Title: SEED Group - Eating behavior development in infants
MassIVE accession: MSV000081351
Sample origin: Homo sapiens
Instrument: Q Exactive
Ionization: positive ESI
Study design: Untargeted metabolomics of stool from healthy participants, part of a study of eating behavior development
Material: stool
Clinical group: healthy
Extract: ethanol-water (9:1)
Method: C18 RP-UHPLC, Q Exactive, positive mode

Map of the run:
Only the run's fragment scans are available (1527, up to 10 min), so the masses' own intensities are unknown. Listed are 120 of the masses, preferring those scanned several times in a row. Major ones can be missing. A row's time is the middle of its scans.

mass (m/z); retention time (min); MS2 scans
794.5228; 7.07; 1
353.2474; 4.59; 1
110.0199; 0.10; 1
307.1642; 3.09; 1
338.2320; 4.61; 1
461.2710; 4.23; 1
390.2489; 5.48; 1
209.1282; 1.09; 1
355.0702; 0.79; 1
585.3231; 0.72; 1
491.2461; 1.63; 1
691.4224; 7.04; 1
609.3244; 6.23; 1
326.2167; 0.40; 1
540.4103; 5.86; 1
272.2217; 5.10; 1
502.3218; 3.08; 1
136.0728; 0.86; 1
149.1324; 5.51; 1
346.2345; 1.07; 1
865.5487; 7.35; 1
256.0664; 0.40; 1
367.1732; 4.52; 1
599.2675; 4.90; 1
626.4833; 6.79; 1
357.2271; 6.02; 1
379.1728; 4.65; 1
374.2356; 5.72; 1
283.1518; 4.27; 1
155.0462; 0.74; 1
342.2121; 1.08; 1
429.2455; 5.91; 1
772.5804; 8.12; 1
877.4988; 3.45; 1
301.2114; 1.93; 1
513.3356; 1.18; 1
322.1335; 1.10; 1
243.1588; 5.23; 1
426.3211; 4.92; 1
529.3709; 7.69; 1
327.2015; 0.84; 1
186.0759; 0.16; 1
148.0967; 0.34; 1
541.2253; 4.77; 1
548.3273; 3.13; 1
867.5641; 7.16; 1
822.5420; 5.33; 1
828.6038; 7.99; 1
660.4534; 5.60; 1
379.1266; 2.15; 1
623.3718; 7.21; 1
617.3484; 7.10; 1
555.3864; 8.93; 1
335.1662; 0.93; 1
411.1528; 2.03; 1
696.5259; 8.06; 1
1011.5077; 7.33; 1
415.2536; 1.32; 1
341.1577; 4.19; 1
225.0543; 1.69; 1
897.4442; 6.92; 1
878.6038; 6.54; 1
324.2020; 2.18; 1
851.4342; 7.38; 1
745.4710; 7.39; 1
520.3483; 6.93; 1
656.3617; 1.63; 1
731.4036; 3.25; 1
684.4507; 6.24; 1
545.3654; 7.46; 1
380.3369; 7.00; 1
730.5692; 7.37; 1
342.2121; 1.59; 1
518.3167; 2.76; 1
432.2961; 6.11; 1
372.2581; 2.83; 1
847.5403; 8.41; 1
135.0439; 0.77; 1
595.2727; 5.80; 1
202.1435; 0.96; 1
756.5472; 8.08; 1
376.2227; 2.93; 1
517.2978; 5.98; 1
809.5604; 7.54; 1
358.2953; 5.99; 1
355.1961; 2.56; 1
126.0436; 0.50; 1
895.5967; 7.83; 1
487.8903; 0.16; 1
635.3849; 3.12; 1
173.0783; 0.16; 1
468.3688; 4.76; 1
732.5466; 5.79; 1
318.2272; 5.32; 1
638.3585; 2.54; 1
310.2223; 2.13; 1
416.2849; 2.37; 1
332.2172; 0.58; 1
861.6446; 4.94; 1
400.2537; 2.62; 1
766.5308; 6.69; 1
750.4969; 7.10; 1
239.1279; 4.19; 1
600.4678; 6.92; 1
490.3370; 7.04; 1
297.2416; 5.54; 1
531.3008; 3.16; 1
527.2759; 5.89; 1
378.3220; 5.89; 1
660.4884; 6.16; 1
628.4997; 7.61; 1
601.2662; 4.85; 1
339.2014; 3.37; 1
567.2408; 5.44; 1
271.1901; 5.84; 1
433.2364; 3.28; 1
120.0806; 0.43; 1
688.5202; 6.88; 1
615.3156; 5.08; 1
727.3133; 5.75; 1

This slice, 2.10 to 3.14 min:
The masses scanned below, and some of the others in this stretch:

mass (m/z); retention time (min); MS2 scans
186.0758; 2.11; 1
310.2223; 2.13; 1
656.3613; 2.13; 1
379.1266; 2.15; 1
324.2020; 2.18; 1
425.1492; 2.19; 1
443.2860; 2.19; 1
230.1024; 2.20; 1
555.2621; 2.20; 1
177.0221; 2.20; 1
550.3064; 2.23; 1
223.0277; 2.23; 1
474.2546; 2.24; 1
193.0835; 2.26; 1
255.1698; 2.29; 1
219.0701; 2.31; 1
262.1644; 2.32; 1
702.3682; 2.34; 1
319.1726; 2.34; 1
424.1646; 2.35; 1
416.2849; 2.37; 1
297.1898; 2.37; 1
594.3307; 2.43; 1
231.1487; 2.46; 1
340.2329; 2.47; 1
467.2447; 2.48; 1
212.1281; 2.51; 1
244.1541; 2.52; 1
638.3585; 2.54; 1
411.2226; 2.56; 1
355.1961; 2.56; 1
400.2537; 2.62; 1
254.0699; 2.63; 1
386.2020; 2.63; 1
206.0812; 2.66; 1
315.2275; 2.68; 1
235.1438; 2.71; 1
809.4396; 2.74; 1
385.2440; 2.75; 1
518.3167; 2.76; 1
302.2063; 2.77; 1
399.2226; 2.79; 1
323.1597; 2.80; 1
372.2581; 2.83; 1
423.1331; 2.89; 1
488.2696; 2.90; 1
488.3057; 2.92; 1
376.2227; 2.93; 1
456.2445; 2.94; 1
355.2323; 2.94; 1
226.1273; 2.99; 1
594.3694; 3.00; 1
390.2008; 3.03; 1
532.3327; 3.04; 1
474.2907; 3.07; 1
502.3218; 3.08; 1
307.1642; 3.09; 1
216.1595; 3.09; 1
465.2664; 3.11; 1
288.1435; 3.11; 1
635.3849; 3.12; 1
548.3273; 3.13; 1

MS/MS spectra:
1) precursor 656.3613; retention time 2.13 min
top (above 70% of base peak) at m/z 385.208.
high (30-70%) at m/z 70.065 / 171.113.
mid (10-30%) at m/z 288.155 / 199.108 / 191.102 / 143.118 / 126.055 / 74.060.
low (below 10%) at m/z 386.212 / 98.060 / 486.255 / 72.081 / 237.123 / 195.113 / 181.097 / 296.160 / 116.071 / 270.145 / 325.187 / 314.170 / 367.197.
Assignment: Likely formula C29H49N7O10 ([M+H]+, ion C29H50N7O10+). Confidence 0.95.
Annotated peaks:
70.065 C4H8N+
72.081 C4H10N+
74.060 C3H8NO+
98.060 C5H8NO+
116.071 C5H10NO2+
126.055 C6H8NO2+
143.118 C7H15N2O+
171.113 C8H15N2O2+
181.097 C9H13N2O2+
191.102 C7H15N2O4+
195.113 C10H15N2O2+
199.108 C9H15N2O3+
237.123 C12H17N2O3+
288.155 C12H22N3O5+
296.160 C14H22N3O4+
486.255 C21H36N5O8+
Chance of each structure for C29H49N7O10 [M+H]+:
CC(N)C(=O)NC(C(=O)NC(C(=O)N1CCCC1C(=O)N1CCCC1C(=O)NC(C(=O)NC(C)C(=O)O)C(C)O)C(C)O)C(C)C (in silico): 0.15
not listed: 0.85

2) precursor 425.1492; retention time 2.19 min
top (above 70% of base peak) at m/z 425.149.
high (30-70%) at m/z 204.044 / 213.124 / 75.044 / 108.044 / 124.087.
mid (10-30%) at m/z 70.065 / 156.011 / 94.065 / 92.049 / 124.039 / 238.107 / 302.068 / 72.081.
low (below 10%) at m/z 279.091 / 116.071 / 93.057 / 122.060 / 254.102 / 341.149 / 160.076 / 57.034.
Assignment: Likely formula C18H24N4O6S ([M+H]+, ion C18H25N4O6S+). Confidence 0.91.
Annotated peaks:
57.034 C3H5O+
70.065 C4H8N+
72.081 C4H10N+
75.044 C3H7O2+
92.049 C6H6N+
93.057 C6H7N+•
94.065 C6H8N+
108.044 C6H6NO+
116.071 C5H10NO2+
122.060 C7H8NO+
124.039 C6H6NO2+
124.087 C6H10N3+
156.011 C6H6NO2S+
160.076 C10H10NO+
213.124 C10H17N2O3+
238.107 C12H16NO4+
254.102 C12H16NO5+
279.091 C12H15N4O2S+
302.068 C12H16NO6S+
425.149 C18H25N4O6S+ precursor
Chance of each structure for C18H24N4O6S [M+H]+:
Cc1cc(C)nc(NS(=O)(=O)c2ccc(NC3OC(C)C(O)C(O)C3O)cc2)n1 (in silico): 0.22
not listed: 0.78

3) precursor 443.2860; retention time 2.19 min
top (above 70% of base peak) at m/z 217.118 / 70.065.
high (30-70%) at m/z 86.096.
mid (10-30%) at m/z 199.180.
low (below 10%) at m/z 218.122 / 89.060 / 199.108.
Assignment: Likely formula C21H38N4O6 ([M+H]+, ion C21H39N4O6+). Confidence 1.00.
Annotated peaks:
70.065 C4H8N+
86.096 C5H12N+
199.180 C11H23N2O+
217.118 C9H17N2O4+
Chance of each structure for C21H38N4O6 [M+H]+:
CCC(C)C(N)C(=O)NC(C(=O)N1CCCC1C(=O)NC(C(=O)O)C(C)O)C(C)CC (in silico): 0.05
CCC(C)C(NC(=O)C(N)CC(C)C)C(=O)N1CCCC1C(=O)NC(C(=O)O)C(C)O (in silico): 0.04
CCC(C)C(N)C(=O)NC(CC(C)C)C(=O)N1CCCC1C(=O)NC(C(=O)O)C(C)O (in silico): 0.03
not listed: 0.88

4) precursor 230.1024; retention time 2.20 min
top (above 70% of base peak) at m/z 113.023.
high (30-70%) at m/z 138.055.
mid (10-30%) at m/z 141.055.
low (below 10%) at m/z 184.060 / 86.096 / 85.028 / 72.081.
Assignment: Likely formula C10H15NO5 ([M+H]+, ion C10H16NO5+). Confidence 0.93. Class: Carboxylic acids and derivatives.
Annotated peaks:
86.096 C5H12N+
113.023 C5H5O3+
138.055 C7H8NO2+
141.055 C7H9O3+
184.060 C8H10NO4+

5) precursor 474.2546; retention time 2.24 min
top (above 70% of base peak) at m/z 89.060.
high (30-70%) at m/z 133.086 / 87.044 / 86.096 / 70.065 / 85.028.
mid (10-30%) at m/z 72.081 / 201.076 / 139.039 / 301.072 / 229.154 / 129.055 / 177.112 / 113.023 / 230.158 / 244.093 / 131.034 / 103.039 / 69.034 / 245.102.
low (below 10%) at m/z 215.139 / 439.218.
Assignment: The ion is C19H40NO12+. Confidence 0.97.
Annotated peaks:
69.034 C4H5O+
85.028 C4H5O2+
87.044 C4H7O2+
89.060 C4H9O2+
103.039 C4H7O3+
113.023 C5H5O3+
129.055 C6H9O3+
131.034 C5H7O4+
139.039 C7H7O3+
177.112 C8H17O4+
201.076 C9H13O5+
244.093 C11H16O6+•
245.102 C11H17O6+
439.218 C19H35O11+

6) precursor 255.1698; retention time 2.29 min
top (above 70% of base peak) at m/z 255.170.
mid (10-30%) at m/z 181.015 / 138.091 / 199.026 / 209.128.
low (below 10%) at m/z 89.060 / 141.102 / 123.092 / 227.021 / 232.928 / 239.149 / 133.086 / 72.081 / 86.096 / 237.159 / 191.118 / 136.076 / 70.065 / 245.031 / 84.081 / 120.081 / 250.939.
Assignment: Ion formula probably C13H23N2O3+. This scan alone may not settle the call. Confidence 0.73.
Annotated peaks:
70.065 C4H8N+
72.081 C4H10N+
84.081 C5H10N+
86.096 C5H12N+
120.081 C8H10N+
123.092 C7H11N2+
136.076 C8H10NO+
138.091 C8H12NO+
141.102 C7H13N2O+
191.118 C11H15N2O+
209.128 C11H17N2O2+
237.159 C13H21N2O2+
255.170 C13H23N2O3+ precursor

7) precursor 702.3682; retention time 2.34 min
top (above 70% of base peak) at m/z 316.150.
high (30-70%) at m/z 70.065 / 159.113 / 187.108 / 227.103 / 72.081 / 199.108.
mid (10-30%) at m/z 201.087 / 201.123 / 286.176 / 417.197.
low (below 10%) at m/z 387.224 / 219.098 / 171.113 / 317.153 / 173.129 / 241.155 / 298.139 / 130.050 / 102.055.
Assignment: Ion formula probably C30H52N7O12+. Confidence 0.63.
Annotated peaks:
70.065 C4H8N+
72.081 C4H10N+
159.113 C7H15N2O2+
171.113 C8H15N2O2+
173.129 C8H17N2O2+
187.108 C8H15N2O3+
199.108 C9H15N2O3+
201.087 C8H13N2O4+
201.123 C9H17N2O3+
219.098 C8H15N2O5+
227.103 C10H15N2O4+
241.155 C12H21N2O3+
286.176 C13H24N3O4+
316.150 C13H22N3O6+

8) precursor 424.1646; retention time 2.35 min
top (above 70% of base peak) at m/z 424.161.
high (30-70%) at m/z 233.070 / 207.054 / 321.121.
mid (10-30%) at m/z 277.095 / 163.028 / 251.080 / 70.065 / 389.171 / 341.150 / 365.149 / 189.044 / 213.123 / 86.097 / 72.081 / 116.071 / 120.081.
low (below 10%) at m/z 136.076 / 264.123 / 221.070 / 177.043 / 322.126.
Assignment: Fragments with one fitting formula: 136.076 C8H10NO+, 120.081 C8H10N+, 116.071 C5H10NO2+, 86.097 C5H12N+, 72.081 C4H10N+, 70.065 C4H8N+. Possible markers: 136.076 (tyrosine immonium), 120.081 (phenylalanine immonium), 86.097 (leucine or isoleucine immonium). Formula: undetermined. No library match.

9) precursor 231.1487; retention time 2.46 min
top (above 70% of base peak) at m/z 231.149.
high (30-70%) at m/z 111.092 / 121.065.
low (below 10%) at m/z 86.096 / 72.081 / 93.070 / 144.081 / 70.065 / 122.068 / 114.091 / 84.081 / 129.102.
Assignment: The ion is C14H19N2O+. Confidence 0.97.
Annotated peaks:
70.065 C4H8N+
72.081 C4H10N+
86.096 C5H12N+
93.070 C7H9+
111.092 C6H11N2+
121.065 C8H9O+
144.081 C10H10N+
231.149 C14H19N2O+ precursor

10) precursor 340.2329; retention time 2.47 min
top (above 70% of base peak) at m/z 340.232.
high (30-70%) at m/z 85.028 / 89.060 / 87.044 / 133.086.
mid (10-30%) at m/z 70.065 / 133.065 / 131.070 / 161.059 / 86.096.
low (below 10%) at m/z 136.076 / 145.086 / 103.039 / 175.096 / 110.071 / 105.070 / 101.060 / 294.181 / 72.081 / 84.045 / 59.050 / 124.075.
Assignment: The ion is C15H34NO7+. This ion alone may not settle the call. Confidence 0.92.
Annotated peaks:
59.050 C3H7O+
70.065 C4H8N+
72.081 C4H10N+
84.045 C4H6NO+
85.028 C4H5O2+
86.096 C5H12N+
87.044 C4H7O2+
89.060 C4H9O2+
101.060 C5H9O2+
103.039 C4H7O3+
105.070 C8H9+
124.075 C7H10NO+
131.070 C6H11O3+
133.065 C9H9O+
136.076 C8H10NO+
145.086 C7H13O3+
161.059 C10H9O2+
175.096 C8H15O4+
340.232 C15H34NO7+ precursor

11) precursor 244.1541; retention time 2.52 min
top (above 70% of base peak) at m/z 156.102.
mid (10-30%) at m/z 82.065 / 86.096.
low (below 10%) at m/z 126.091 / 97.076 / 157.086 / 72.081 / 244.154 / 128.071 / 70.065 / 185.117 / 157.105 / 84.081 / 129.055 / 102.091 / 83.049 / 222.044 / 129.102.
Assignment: The ion is C12H22NO4+. Confidence 1.00.
Annotated peaks:
70.065 C4H8N+
72.081 C4H10N+
82.065 C5H8N+
84.081 C5H10N+
86.096 C5H12N+
126.091 C7H12NO+
128.071 C6H10NO2+
156.102 C8H14NO2+
157.086 C8H13O3+
185.117 C10H17O3+
244.154 C12H22NO4+ precursor

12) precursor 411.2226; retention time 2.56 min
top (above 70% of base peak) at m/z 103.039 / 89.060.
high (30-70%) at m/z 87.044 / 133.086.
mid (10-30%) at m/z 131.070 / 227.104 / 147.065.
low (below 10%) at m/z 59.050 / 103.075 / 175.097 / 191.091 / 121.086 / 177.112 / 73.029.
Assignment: Likely formula C18H34O10 ([M+H]+, ion C18H35O10+). Confidence 0.91.
Annotated peaks:
59.050 C3H7O+
87.044 C4H7O2+
89.060 C4H9O2+
103.039 C4H7O3+
103.075 C5H11O2+
131.070 C6H11O3+
147.065 C6H11O4+
175.097 C8H15O4+
Chance of each structure for C18H34O10 [M+H]+:
O=C1COCCOCCOCCOCCOCCOCCOCCOCCO1 (in silico): 0.15
not listed: 0.85

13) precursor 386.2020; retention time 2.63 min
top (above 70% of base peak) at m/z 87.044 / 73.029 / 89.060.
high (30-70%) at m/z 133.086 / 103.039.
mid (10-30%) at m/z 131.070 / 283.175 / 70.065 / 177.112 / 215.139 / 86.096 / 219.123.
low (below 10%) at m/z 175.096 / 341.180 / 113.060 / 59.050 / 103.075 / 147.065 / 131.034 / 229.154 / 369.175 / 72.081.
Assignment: Likely formula C15H28O10 ([M+NH4]+, ion C15H32NO10+). Confidence 0.93.
Annotated peaks:
59.050 C3H7O+
73.029 C3H5O2+
87.044 C4H7O2+
89.060 C4H9O2+
103.039 C4H7O3+
103.075 C5H11O2+
113.060 C6H9O2+
131.034 C5H7O4+
131.070 C6H11O3+
147.065 C6H11O4+
175.096 C8H15O4+
177.112 C8H17O4+
219.123 C10H19O5+
283.175 C12H27O7+
341.180 C14H29O9+
369.175 C15H29O10+

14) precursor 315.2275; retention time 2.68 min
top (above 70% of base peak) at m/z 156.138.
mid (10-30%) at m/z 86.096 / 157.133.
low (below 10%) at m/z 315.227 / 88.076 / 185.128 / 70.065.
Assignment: Likely formula C16H30N2O4 ([M+H]+, ion C16H31N2O4+). Confidence 0.97.
Annotated peaks:
70.065 C4H8N+
86.096 C5H12N+
88.076 C4H10NO+
156.138 C9H18NO+
157.133 C8H17N2O+
185.128 C9H17N2O2+
315.227 C16H31N2O4+ precursor

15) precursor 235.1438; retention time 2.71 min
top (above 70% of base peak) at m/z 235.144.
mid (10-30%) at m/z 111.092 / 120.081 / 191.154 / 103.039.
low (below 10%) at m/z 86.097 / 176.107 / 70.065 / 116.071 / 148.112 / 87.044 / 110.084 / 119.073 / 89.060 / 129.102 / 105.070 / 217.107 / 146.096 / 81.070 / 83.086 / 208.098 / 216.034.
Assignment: Ion formula probably C13H19N2O2+. Confidence 0.59.
Annotated peaks:
70.065 C4H8N+
81.070 C6H9+
83.086 C6H11+
86.097 C5H12N+
87.044 C4H7O2+
105.070 C8H9+
111.092 C6H11N2+
116.071 C5H10NO2+
119.073 C8H9N+•
120.081 C8H10N+
129.102 C6H13N2O+
146.096 C10H12N+
148.112 C10H14N+
176.107 C11H14NO+
191.154 C12H19N2+
235.144 C13H19N2O2+ precursor

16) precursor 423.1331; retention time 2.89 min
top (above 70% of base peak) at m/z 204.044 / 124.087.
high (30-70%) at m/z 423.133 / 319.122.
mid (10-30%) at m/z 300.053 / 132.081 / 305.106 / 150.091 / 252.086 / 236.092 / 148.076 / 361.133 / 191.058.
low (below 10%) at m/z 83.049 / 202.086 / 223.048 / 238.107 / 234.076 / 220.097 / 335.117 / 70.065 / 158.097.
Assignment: Likely formula C18H22N4O6S ([M+H]+, ion C18H23N4O6S+). Confidence 0.93.
Annotated peaks:
70.065 C4H8N+
83.049 C5H7O+
124.087 C6H10N3+
132.081 C9H10N+
148.076 C9H10NO+
150.091 C9H12NO+
158.097 C11H12N+
191.058 C10H9NO3+•
202.086 C12H12NO2+
220.097 C12H14NO3+
234.076 C12H12NO4+
236.092 C12H14NO4+
238.107 C12H16NO4+
252.086 C12H14NO5+
300.053 C12H14NO6S+
335.117 C15H19N4O3S+
361.133 C17H21N4O3S+
423.133 C18H23N4O6S+ precursor

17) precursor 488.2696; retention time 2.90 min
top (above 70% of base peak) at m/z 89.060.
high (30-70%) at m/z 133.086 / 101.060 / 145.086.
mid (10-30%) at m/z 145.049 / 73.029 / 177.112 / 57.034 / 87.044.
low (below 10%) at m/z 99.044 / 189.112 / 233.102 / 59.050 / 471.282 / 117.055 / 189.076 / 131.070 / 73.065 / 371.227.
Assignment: Likely formula C20H38O12 ([M+NH4]+, ion C20H42NO12+). Confidence 0.96.
Annotated peaks:
57.034 C3H5O+
59.050 C3H7O+
73.029 C3H5O2+
87.044 C4H7O2+
89.060 C4H9O2+
99.044 C5H7O2+
101.060 C5H9O2+
145.049 C6H9O4+
145.086 C7H13O3+
177.112 C8H17O4+
189.112 C9H17O4+
233.102 C10H17O6+
Chance of each structure for C20H38O12 [M+NH4]+:
O=C(O)CCC(=O)OCCOCCOCCOCCOCCOCCOCCOCCO (in silico): 0.19
not listed: 0.81

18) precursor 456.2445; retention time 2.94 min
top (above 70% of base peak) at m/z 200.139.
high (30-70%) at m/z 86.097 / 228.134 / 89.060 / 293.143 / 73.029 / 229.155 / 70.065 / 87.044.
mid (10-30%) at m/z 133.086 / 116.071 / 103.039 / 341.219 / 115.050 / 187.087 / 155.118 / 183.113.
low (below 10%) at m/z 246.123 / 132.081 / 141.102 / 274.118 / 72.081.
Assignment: Ion formula probably C20H34N5O7+. The call may need more than this one scan. Confidence 0.74.
Annotated peaks:
70.065 C4H8N+
72.081 C4H10N+
73.029 C3H5O2+
86.097 C5H12N+
87.044 C4H7O2+
89.060 C4H9O2+
103.039 C4H7O3+
115.050 C4H7N2O2+
116.071 C5H10NO2+
132.081 C9H10N+
141.102 C7H13N2O+
155.118 C8H15N2O+
183.113 C9H15N2O2+
187.087 C11H11N2O+
200.139 C9H18N3O2+
228.134 C10H18N3O3+
229.155 C11H21N2O3+
246.123 C13H16N3O2+
341.219 C16H29N4O4+

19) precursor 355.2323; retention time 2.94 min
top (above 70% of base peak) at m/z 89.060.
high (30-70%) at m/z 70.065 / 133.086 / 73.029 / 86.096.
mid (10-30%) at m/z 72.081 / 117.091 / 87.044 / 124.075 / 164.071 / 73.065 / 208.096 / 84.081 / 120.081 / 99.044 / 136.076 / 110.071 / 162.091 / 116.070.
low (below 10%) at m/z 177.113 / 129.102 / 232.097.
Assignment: Fragments with one fitting formula: 136.076 C8H10NO+, 129.102 C6H13N2O+, 120.081 C8H10N+, 117.091 C6H13O2+, 116.070 C5H10NO2+, 110.071 C5H8N3+, 89.060 C4H9O2+, 87.044 C4H7O2+, 86.096 C5H12N+, 84.081 C5H10N+, 73.065 C4H9O+, 73.029 C3H5O2+, 72.081 C4H10N+, 70.065 C4H8N+. Possible markers: 120.081 (phenylalanine immonium), 89.060 (polyethylene glycol unit), 86.096 (leucine or isoleucine immonium). Formula: undetermined. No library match.

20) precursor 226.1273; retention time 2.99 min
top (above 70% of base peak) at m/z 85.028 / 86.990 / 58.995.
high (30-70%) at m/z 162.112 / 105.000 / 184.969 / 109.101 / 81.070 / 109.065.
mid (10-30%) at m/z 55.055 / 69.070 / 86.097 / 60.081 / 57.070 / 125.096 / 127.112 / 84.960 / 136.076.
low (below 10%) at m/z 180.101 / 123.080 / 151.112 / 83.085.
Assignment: Ion formula probably C8H20NO6+. The call may need more than this one scan. Confidence 0.69.
Annotated peaks:
55.055 C4H7+
57.070 C4H9+
69.070 C5H9+
81.070 C6H9+
83.085 C6H11+
85.028 C4H5O2+
109.065 C7H9O+
162.112 C7H16NO3+

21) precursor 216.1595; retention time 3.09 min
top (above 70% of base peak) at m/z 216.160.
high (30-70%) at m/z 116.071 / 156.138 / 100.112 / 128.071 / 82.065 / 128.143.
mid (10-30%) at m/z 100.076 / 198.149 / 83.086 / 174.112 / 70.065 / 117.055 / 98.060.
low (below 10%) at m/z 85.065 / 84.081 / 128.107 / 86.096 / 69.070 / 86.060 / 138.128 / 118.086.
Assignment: The ion is C11H22NO3+. Confidence 0.99.
Annotated peaks:
69.070 C5H9+
70.065 C4H8N+
82.065 C5H8N+
83.086 C6H11+
84.081 C5H10N+
85.065 C5H9O+
86.060 C4H8NO+
86.096 C5H12N+
98.060 C5H8NO+
100.076 C5H10NO+
100.112 C6H14N+
116.071 C5H10NO2+
117.055 C5H9O3+
118.086 C5H12NO2+
128.071 C6H10NO2+
128.107 C7H14NO+
128.143 C8H18N+
138.128 C9H16N+
156.138 C9H18NO+
174.112 C8H16NO3+
198.149 C11H20NO2+
216.160 C11H22NO3+ precursor

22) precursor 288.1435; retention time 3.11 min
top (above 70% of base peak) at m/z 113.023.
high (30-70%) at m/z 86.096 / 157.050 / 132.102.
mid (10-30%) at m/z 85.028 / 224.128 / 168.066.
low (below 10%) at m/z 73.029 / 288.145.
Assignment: Likely formula C13H21NO6 ([M+H]+, ion C13H22NO6+). Confidence 0.97.
Annotated peaks:
73.029 C3H5O2+
85.028 C4H5O2+
86.096 C5H12N+
113.023 C5H5O3+
132.102 C6H14NO2+
157.050 C7H9O4+
168.066 C8H10NO3+
224.128 C12H18NO3+
288.145 C13H22NO6+ precursor

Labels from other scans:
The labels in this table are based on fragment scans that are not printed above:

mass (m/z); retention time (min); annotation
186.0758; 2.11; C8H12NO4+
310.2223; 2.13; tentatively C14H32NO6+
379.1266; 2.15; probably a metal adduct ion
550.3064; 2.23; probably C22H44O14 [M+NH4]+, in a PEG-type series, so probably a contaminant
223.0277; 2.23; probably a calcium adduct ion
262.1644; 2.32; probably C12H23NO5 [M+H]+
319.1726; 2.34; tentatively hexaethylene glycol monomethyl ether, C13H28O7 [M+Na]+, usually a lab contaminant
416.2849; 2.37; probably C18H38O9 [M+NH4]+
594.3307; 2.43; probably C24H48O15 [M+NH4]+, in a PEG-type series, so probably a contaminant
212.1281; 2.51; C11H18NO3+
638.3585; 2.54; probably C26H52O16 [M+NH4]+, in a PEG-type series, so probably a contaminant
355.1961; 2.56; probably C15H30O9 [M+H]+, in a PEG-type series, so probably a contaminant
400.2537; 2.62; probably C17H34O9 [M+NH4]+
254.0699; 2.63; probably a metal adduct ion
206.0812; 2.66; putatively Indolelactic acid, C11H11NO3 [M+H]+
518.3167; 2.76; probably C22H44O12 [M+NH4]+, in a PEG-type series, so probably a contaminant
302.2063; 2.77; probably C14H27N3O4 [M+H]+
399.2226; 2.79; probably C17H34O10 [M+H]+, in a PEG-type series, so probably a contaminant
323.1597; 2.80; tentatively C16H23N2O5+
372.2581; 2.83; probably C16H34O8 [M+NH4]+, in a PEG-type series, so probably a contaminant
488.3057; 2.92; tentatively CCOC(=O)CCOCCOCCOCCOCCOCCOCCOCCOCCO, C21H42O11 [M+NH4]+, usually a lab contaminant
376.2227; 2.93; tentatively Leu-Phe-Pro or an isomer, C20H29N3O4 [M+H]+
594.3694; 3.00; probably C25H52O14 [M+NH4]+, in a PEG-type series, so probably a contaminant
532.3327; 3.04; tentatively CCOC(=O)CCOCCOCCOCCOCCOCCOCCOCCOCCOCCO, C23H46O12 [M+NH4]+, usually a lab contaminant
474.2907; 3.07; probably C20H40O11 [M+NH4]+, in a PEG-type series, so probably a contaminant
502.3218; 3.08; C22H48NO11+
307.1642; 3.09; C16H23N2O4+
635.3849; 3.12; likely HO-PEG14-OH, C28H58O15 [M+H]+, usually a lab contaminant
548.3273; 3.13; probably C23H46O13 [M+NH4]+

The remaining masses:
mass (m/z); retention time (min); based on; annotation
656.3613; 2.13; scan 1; probably C29H49N7O10 [M+H]+
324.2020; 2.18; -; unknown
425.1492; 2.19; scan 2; probably C18H24N4O6S [M+H]+
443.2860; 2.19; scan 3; probably C21H38N4O6 [M+H]+
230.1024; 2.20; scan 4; probably C10H15NO5 [M+H]+
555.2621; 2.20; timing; probably [M+Na]+ of the molecule that gives 550.3064 (C22H44O14), in a PEG-type series, so probably a contaminant
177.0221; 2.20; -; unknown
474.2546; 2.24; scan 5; C19H40NO12+
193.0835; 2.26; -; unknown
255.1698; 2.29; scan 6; tentatively C13H23N2O3+
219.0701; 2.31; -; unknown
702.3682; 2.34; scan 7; tentatively C30H52N7O12+
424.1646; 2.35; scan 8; unknown
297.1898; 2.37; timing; probably [M+H]+ of the molecule that gives 319.1726 (tentatively hexaethylene glycol monomethyl ether), usually a lab contaminant
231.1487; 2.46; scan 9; C14H19N2O+
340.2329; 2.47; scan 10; probably C15H34NO7+
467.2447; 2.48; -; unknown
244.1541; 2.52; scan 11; C12H22NO4+
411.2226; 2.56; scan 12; probably C18H34O10 [M+H]+
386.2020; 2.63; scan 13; probably C15H28O10 [M+NH4]+
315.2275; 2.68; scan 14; probably C16H30N2O4 [M+H]+
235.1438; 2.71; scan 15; tentatively C13H19N2O2+
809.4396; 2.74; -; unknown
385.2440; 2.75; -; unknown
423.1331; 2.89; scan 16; probably C18H22N4O6S [M+H]+
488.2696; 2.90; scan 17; probably C20H38O12 [M+NH4]+
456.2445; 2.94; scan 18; tentatively C20H34N5O7+
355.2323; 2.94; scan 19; unknown
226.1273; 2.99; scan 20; tentatively C8H20NO6+
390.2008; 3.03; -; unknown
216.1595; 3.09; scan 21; C11H22NO3+
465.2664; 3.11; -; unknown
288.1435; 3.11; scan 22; probably C13H21NO6 [M+H]+

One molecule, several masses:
- At 2.23 min, 2 masses probably come from one molecule, C22H44O14, in a PEG-type series, so probably a contaminant: 550.3064 [M+NH4]+ and 555.2621 [M+Na]+.
- At 2.34 min, 2 masses probably come from one molecule, tentatively hexaethylene glycol monomethyl ether (C13H28O7), usually a lab contaminant: 319.1726 [M+Na]+ and 297.1898 [M+H]+.